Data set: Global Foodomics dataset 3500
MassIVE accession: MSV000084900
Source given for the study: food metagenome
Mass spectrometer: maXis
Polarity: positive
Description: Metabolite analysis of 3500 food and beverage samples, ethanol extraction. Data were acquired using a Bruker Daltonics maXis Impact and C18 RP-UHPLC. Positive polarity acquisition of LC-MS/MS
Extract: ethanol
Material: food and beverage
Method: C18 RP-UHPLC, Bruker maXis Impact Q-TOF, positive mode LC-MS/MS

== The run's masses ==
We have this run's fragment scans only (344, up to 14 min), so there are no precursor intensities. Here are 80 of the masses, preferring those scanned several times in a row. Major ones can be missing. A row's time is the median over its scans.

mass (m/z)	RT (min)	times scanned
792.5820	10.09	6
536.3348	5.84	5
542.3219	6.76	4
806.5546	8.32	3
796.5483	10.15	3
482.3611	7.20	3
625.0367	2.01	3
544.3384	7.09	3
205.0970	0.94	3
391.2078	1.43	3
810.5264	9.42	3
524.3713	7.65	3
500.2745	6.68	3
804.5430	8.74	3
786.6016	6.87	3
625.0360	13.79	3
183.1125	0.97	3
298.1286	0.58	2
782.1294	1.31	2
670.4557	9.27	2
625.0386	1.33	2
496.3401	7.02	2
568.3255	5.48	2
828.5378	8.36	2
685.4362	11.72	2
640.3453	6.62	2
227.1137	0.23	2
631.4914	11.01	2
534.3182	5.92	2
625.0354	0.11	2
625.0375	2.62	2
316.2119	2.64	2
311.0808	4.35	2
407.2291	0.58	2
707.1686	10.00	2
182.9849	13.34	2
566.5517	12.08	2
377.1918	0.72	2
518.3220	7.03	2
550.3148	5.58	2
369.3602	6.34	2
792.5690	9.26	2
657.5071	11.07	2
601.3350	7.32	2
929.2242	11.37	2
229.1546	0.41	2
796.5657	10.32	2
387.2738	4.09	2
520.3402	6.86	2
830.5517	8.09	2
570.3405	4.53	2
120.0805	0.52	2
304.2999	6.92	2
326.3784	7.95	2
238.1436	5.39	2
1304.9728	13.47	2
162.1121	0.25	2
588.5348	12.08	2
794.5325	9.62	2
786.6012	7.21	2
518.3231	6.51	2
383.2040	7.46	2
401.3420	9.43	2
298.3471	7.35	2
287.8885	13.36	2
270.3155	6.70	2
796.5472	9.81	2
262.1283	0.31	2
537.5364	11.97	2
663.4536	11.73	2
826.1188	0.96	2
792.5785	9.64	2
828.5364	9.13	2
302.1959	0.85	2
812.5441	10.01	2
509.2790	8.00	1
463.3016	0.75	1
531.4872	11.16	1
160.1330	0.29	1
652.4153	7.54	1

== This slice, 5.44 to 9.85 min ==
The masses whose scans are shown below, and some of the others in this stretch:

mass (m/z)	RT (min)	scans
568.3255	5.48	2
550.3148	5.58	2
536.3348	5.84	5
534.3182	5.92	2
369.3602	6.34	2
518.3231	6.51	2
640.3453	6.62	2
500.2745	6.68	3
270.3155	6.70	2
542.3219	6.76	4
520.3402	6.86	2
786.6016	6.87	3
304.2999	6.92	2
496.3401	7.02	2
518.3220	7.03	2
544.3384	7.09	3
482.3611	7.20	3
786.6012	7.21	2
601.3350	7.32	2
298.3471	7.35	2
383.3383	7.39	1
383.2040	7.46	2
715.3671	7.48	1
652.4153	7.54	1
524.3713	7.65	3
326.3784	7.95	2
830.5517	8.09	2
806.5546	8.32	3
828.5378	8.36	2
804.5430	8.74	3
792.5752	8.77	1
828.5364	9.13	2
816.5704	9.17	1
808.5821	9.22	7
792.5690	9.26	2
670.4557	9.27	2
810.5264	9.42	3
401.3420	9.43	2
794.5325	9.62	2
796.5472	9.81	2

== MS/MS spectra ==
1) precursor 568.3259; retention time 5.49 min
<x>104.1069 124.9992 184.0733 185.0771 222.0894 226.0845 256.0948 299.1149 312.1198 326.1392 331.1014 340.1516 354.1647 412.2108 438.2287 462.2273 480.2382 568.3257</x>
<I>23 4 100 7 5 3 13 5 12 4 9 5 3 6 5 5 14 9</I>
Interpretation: C26H51NO10P+; most likely C26H50NO10P as [M+H]+. No structure assigned. (p = 0.80). Class: Glycerophospholipids.
Fragment ions:
m/z 568.3257 C26H51NO10P+ (precursor)
m/z 340.1516 C13H27NO7P+
m/z 312.1198 C11H23NO7P+
m/z 256.0948 C8H19NO6P+
m/z 222.0894 C8H17NO4P+
m/z 124.9992 C2H6O4P+
m/z 104.1069 C5H14NO+
Candidates for C26H50NO10P [M+H]+, with the chance of each:
CCCCCC(C=CC=CCCCCCCCC(=O)OC(COO)COP(=O)([O-])OCC[N+](C)(C)C)OO (in silico) 0.04
CCCCCC=CC=CC(CCCCCCCC(=O)OC(COO)COP(=O)([O-])OCC[N+](C)(C)C)OO (in silico) 0.04
CCCCCC(C=CC=CCCCCCCCC(=O)OCC(COP(=O)([O-])OCC[N+](C)(C)C)OO)OO (in silico) 0.03
none of these 0.89

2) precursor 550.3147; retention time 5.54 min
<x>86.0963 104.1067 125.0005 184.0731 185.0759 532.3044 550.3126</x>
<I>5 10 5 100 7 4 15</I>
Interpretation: C26H49NO9P+; most likely C26H48NO9P as [M+H]+. No structure assigned. (p = 0.88). Class: Glycerophospholipids.
Fragment ions:
m/z 550.3126 C26H49NO9P+ (precursor)
m/z 125.0005 C2H6O4P+
m/z 104.1067 C5H14NO+
m/z 86.0963 C5H12N+

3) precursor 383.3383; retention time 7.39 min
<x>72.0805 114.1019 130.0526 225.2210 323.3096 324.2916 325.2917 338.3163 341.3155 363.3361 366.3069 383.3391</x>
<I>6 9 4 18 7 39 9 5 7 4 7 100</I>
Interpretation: C21H43N4O2+; most likely C21H42N4O2 as [M+H]+. No structure assigned.

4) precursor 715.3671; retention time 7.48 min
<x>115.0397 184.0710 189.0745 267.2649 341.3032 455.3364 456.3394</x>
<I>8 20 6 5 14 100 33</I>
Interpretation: A weak lead: PI 23:1;O2, C32H59O15P, [M+H]+. (p = 0.76).
Fragment ions:
m/z 455.3364 C26H47O6+
m/z 341.3032 C21H41O3+
m/z 189.0745 C8H13O5+

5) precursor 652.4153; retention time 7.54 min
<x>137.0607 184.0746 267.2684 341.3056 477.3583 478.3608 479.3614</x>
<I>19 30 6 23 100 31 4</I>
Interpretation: Ion formula probably C32H63NO10P+. A better scan would help confirm this. (p = 0.74).
Fragment ions:
m/z 477.3583 C29H49O5+
m/z 341.3056 C21H41O3+
m/z 267.2684 C18H35O+

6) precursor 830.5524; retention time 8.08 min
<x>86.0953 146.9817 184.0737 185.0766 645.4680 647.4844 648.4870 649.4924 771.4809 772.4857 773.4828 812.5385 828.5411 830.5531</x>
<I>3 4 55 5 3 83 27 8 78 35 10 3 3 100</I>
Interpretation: Probably PC 34:1;O3, C42H82NO11P, as [M+Na]+. (p = 0.81).
Fragment ions:
m/z 830.5531 C42H82NNaO11P+ (precursor)
m/z 146.9817 C2H5NaO4P+

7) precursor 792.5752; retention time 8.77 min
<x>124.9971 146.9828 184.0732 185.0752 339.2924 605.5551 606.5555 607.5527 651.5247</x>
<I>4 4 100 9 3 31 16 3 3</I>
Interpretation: Ion formula probably C42H83NO10P+. This spectrum alone may not be enough to confirm it. (p = 0.59).
Fragment ions:
m/z 606.5555 C35H77NO4P+

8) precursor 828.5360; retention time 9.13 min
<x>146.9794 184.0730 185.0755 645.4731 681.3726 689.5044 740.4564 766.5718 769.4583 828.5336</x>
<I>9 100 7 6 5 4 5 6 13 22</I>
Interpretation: Ion formula probably C44H79NO11P+. (p = 0.59).
Fragment ions:
m/z 828.5336 C44H79NO11P+ (precursor)
m/z 645.4731 C39H65O7+
Candidates for C44H78NO11P [M+H]+, with the chance of each:
CCCCCC=CCC1C(=CC2OC2CCCC(=O)OC(COC(=O)CCCCCCCCCCCCCCC)COP(=O)([O-])OCC[N+](C)(C)C)C(=O)CC1O 0.41
none of these 0.59

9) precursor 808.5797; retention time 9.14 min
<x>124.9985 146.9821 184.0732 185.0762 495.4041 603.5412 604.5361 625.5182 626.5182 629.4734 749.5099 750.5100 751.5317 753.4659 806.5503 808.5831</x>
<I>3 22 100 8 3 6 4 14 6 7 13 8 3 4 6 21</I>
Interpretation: A weak lead: PC 38:6, C46H80NO8P, [M+H]+. What was isolated is the M+2 isotope of that ion. (p = 0.53)

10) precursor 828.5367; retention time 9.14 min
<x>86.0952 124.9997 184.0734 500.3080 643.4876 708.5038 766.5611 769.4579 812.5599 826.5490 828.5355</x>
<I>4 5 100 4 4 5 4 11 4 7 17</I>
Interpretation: Tentatively CCCCCC=CCC1C(=CC2OC2CCCC(=O)OC(COC(=O)CCCCCCCCCCCCCCC)COP(=O)([O-])OCC[N+](C)(C)C)C(=O)CC1O or a related isomer (C44H78NO11P, [M+H]+). (p = 0.50). Class: Glycerophospholipids.
Fragment ions:
m/z 828.5355 C44H79NO11P+ (precursor)
m/z 643.4876 C33H72O9P+
m/z 124.9997 C2H6O4P+
m/z 86.0952 C5H12N+
Candidates for C44H78NO11P [M+H]+, with the chance of each:
CCCCCC=CCC1C(=CC2OC2CCCC(=O)OC(COC(=O)CCCCCCCCCCCCCCC)COP(=O)([O-])OCC[N+](C)(C)C)C(=O)CC1O 0.42
CCCCCCC=CCCCCCCCC(=O)OCC(COP(=O)([O-])OCC[N+](C)(C)C)OC(=O)CCCC=CCC1C(O)CC(=O)C1C=CC(O)CCCCC 0.04
CCCCCCC=CCCCCCCCC(=O)OC(COC(=O)CCCC=CCC1C(O)CC(=O)C1C=CC(O)CCCCC)COP(=O)([O-])OCC[N+](C)(C)C 0.04
none of these 0.50

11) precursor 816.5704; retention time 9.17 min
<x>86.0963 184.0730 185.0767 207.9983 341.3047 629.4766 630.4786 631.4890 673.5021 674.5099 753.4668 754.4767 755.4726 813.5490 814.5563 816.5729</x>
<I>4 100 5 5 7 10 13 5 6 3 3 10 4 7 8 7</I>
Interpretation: C44H83NO10P+; most likely C44H82NO10P as [M+H]+. No structure assigned. (p = 0.86). Class: Glycerophospholipids. A better scan would help confirm this.
Fragment ions:
m/z 816.5729 C44H83NO10P+ (precursor)
m/z 631.4890 C39H67O6+
m/z 341.3047 C21H41O3+
m/z 86.0963 C5H12N+

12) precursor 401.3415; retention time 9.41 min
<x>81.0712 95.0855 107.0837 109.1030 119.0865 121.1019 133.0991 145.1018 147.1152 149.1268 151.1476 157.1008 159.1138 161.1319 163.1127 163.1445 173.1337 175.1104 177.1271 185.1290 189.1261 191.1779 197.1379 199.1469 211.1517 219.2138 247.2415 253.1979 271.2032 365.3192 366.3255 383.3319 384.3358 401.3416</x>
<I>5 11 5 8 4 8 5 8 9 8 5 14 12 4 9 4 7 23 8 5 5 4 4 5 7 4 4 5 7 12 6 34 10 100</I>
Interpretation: C27H45O2+; most likely C27H44O2 as [M+H]+. No structure assigned. (p = 0.76). Class: Steroids and steroid derivatives. A better scan would help confirm this.
Fragment ions:
m/z 401.3416 C27H45O2+ (precursor)
m/z 383.3319 C27H43O+
m/z 366.3255 C27H42+•
m/z 365.3192 C27H41+
m/z 247.2415 C18H31+
m/z 199.1469 C15H19+
m/z 189.1261 C13H17O+
m/z 177.1271 C12H17O+
m/z 175.1104 C12H15O+
m/z 161.1319 C12H17+
m/z 157.1008 C12H13+
m/z 151.1476 C11H19+
m/z 121.1019 C9H13+
m/z 95.0855 C7H11+
Candidates for C27H44O2 [M+H]+, with the chance of each:
alfacalcidol, C=C1C(=CC=C2CCCC3(C)C2CCC3C(C)CCCC(C)C)CC(O)CC1O 0.29
7-Oxocholesterol, CC(C)CCCC(C)C1CCC2C3C(=O)C=C4CC(O)CCC4(C)C3CCC12C 0.08
cholesta-5,7-dien-3beta,24S-diol, CC(C)C(O)CCC(C)C1CCC2C3=CC=C4CC(O)CCC4(C)C3CCC21C 0.06
none of these 0.57

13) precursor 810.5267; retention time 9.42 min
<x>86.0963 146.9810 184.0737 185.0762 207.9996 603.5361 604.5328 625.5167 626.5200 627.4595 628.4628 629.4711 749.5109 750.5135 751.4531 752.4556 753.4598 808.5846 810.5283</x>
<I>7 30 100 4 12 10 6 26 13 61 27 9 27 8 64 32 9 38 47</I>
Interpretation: Ion formula probably C42H78NNaO10P+. (p = 0.59). Class: Glycerophospholipids.
Fragment ions:
m/z 810.5283 C42H78NNaO10P+ (precursor)
m/z 751.4531 C39H69NaO10P+
m/z 749.5109 C41H75NaO8P+
m/z 626.5200 C35H74NNaO4P+
m/z 603.5361 C39H71O4+
m/z 146.9810 C2H5NaO4P+
m/z 86.0963 C5H12N+

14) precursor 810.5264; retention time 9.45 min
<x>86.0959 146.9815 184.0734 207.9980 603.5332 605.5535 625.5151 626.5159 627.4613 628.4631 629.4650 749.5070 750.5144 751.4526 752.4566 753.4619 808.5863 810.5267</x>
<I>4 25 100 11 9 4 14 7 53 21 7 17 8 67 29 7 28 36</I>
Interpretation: Ion formula probably C42H78NNaO10P+. (p = 0.59). Class: Glycerophospholipids.
Fragment ions:
m/z 810.5267 C42H78NNaO10P+ (precursor)
m/z 751.4526 C39H69NaO10P+
m/z 749.5070 C41H75NaO8P+
m/z 207.9980 C3H8NNaO6P+
m/z 146.9815 C2H5NaO4P+
m/z 86.0959 C5H12N+

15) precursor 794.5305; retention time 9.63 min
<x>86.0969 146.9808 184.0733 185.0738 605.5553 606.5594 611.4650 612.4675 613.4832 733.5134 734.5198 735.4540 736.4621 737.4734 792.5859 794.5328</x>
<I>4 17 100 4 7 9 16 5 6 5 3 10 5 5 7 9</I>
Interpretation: Ion formula probably C42H78NNaO9P+. Another ion of the same compound would help confirm this. (p = 0.54).
Fragment ions:
m/z 794.5328 C42H78NNaO9P+ (precursor)
m/z 735.4540 C39H69NaO9P+
m/z 733.5134 C41H75NaO7P+
m/z 606.5594 C40H73NNaO+
m/z 146.9808 C2H5NaO4P+
m/z 86.0969 C5H12N+

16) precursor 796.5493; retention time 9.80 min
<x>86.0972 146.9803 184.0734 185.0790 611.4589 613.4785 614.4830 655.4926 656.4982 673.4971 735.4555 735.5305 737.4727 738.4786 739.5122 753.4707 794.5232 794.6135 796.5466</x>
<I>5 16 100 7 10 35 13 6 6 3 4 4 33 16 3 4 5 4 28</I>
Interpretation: Ion formula probably C42H80NNaO9P+. (p = 0.64).
Fragment ions:
m/z 796.5466 C42H80NNaO9P+ (precursor)
m/z 737.4727 C39H71NaO9P+
m/z 611.4589 C39H64O3P+
m/z 146.9803 C3HNO6+•
m/z 86.0972 C5H12N+

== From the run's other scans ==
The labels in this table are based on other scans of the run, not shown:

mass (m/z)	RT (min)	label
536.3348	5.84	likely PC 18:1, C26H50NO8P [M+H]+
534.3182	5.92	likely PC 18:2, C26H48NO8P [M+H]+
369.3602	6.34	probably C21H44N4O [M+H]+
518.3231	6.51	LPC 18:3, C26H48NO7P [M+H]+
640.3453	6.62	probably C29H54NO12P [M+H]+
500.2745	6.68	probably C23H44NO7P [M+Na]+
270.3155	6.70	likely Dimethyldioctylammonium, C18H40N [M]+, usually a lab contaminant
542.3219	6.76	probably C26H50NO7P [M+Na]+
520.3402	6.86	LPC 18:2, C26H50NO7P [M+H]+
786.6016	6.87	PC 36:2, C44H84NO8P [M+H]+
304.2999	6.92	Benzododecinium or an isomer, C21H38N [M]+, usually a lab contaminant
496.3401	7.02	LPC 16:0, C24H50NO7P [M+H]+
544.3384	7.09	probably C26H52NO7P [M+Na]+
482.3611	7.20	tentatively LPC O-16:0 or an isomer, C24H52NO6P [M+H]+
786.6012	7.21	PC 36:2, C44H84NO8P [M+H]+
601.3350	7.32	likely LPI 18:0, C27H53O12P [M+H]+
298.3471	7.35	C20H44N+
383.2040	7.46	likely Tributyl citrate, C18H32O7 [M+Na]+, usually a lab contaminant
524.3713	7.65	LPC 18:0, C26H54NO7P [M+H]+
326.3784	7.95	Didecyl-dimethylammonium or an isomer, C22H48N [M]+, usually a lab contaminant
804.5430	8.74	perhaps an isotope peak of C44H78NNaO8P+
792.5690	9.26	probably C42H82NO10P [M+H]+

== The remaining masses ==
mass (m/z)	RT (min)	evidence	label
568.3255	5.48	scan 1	probably C26H50NO10P [M+H]+
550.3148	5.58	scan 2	probably C26H48NO9P [M+H]+
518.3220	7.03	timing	probably [M+Na]+ of the molecule that gives 496.3401 (LPC 16:0)
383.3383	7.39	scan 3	probably C21H42N4O2 [M+H]+
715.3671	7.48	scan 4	tentatively PI 23:1;O2, C32H59O15P [M+H]+
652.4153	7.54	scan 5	tentatively C32H63NO10P+
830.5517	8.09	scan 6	likely PC 34:1;O3, C42H82NO11P [M+Na]+
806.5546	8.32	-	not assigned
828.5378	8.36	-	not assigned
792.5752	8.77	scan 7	tentatively C42H83NO10P+
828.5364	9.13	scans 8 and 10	tentatively CCCCCC=CCC1C(=CC2OC2CCCC(=O)OC(COC(=O)CCCCCCCCCCCCCCC)COP(=O)([O-])OCC[N+](C)(C)C)C(=O)CC1O or an isomer, C44H78NO11P [M+H]+
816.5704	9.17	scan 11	probably C44H82NO10P [M+H]+
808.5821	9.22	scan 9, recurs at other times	perhaps an isotope peak of C46H81NO8P+ (perhaps background, or a peak's tail)
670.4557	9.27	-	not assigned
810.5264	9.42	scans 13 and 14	tentatively C42H78NNaO10P+
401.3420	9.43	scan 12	probably C27H44O2 [M+H]+
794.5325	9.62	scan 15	tentatively C42H78NNaO9P+
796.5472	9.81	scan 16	tentatively C42H80NNaO9P+

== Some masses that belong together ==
- At 7.02 min, 2 masses probably come from one molecule, LPC 16:0 (C24H50NO7P): 496.3401 [M+H]+ and 518.3220 [M+Na]+.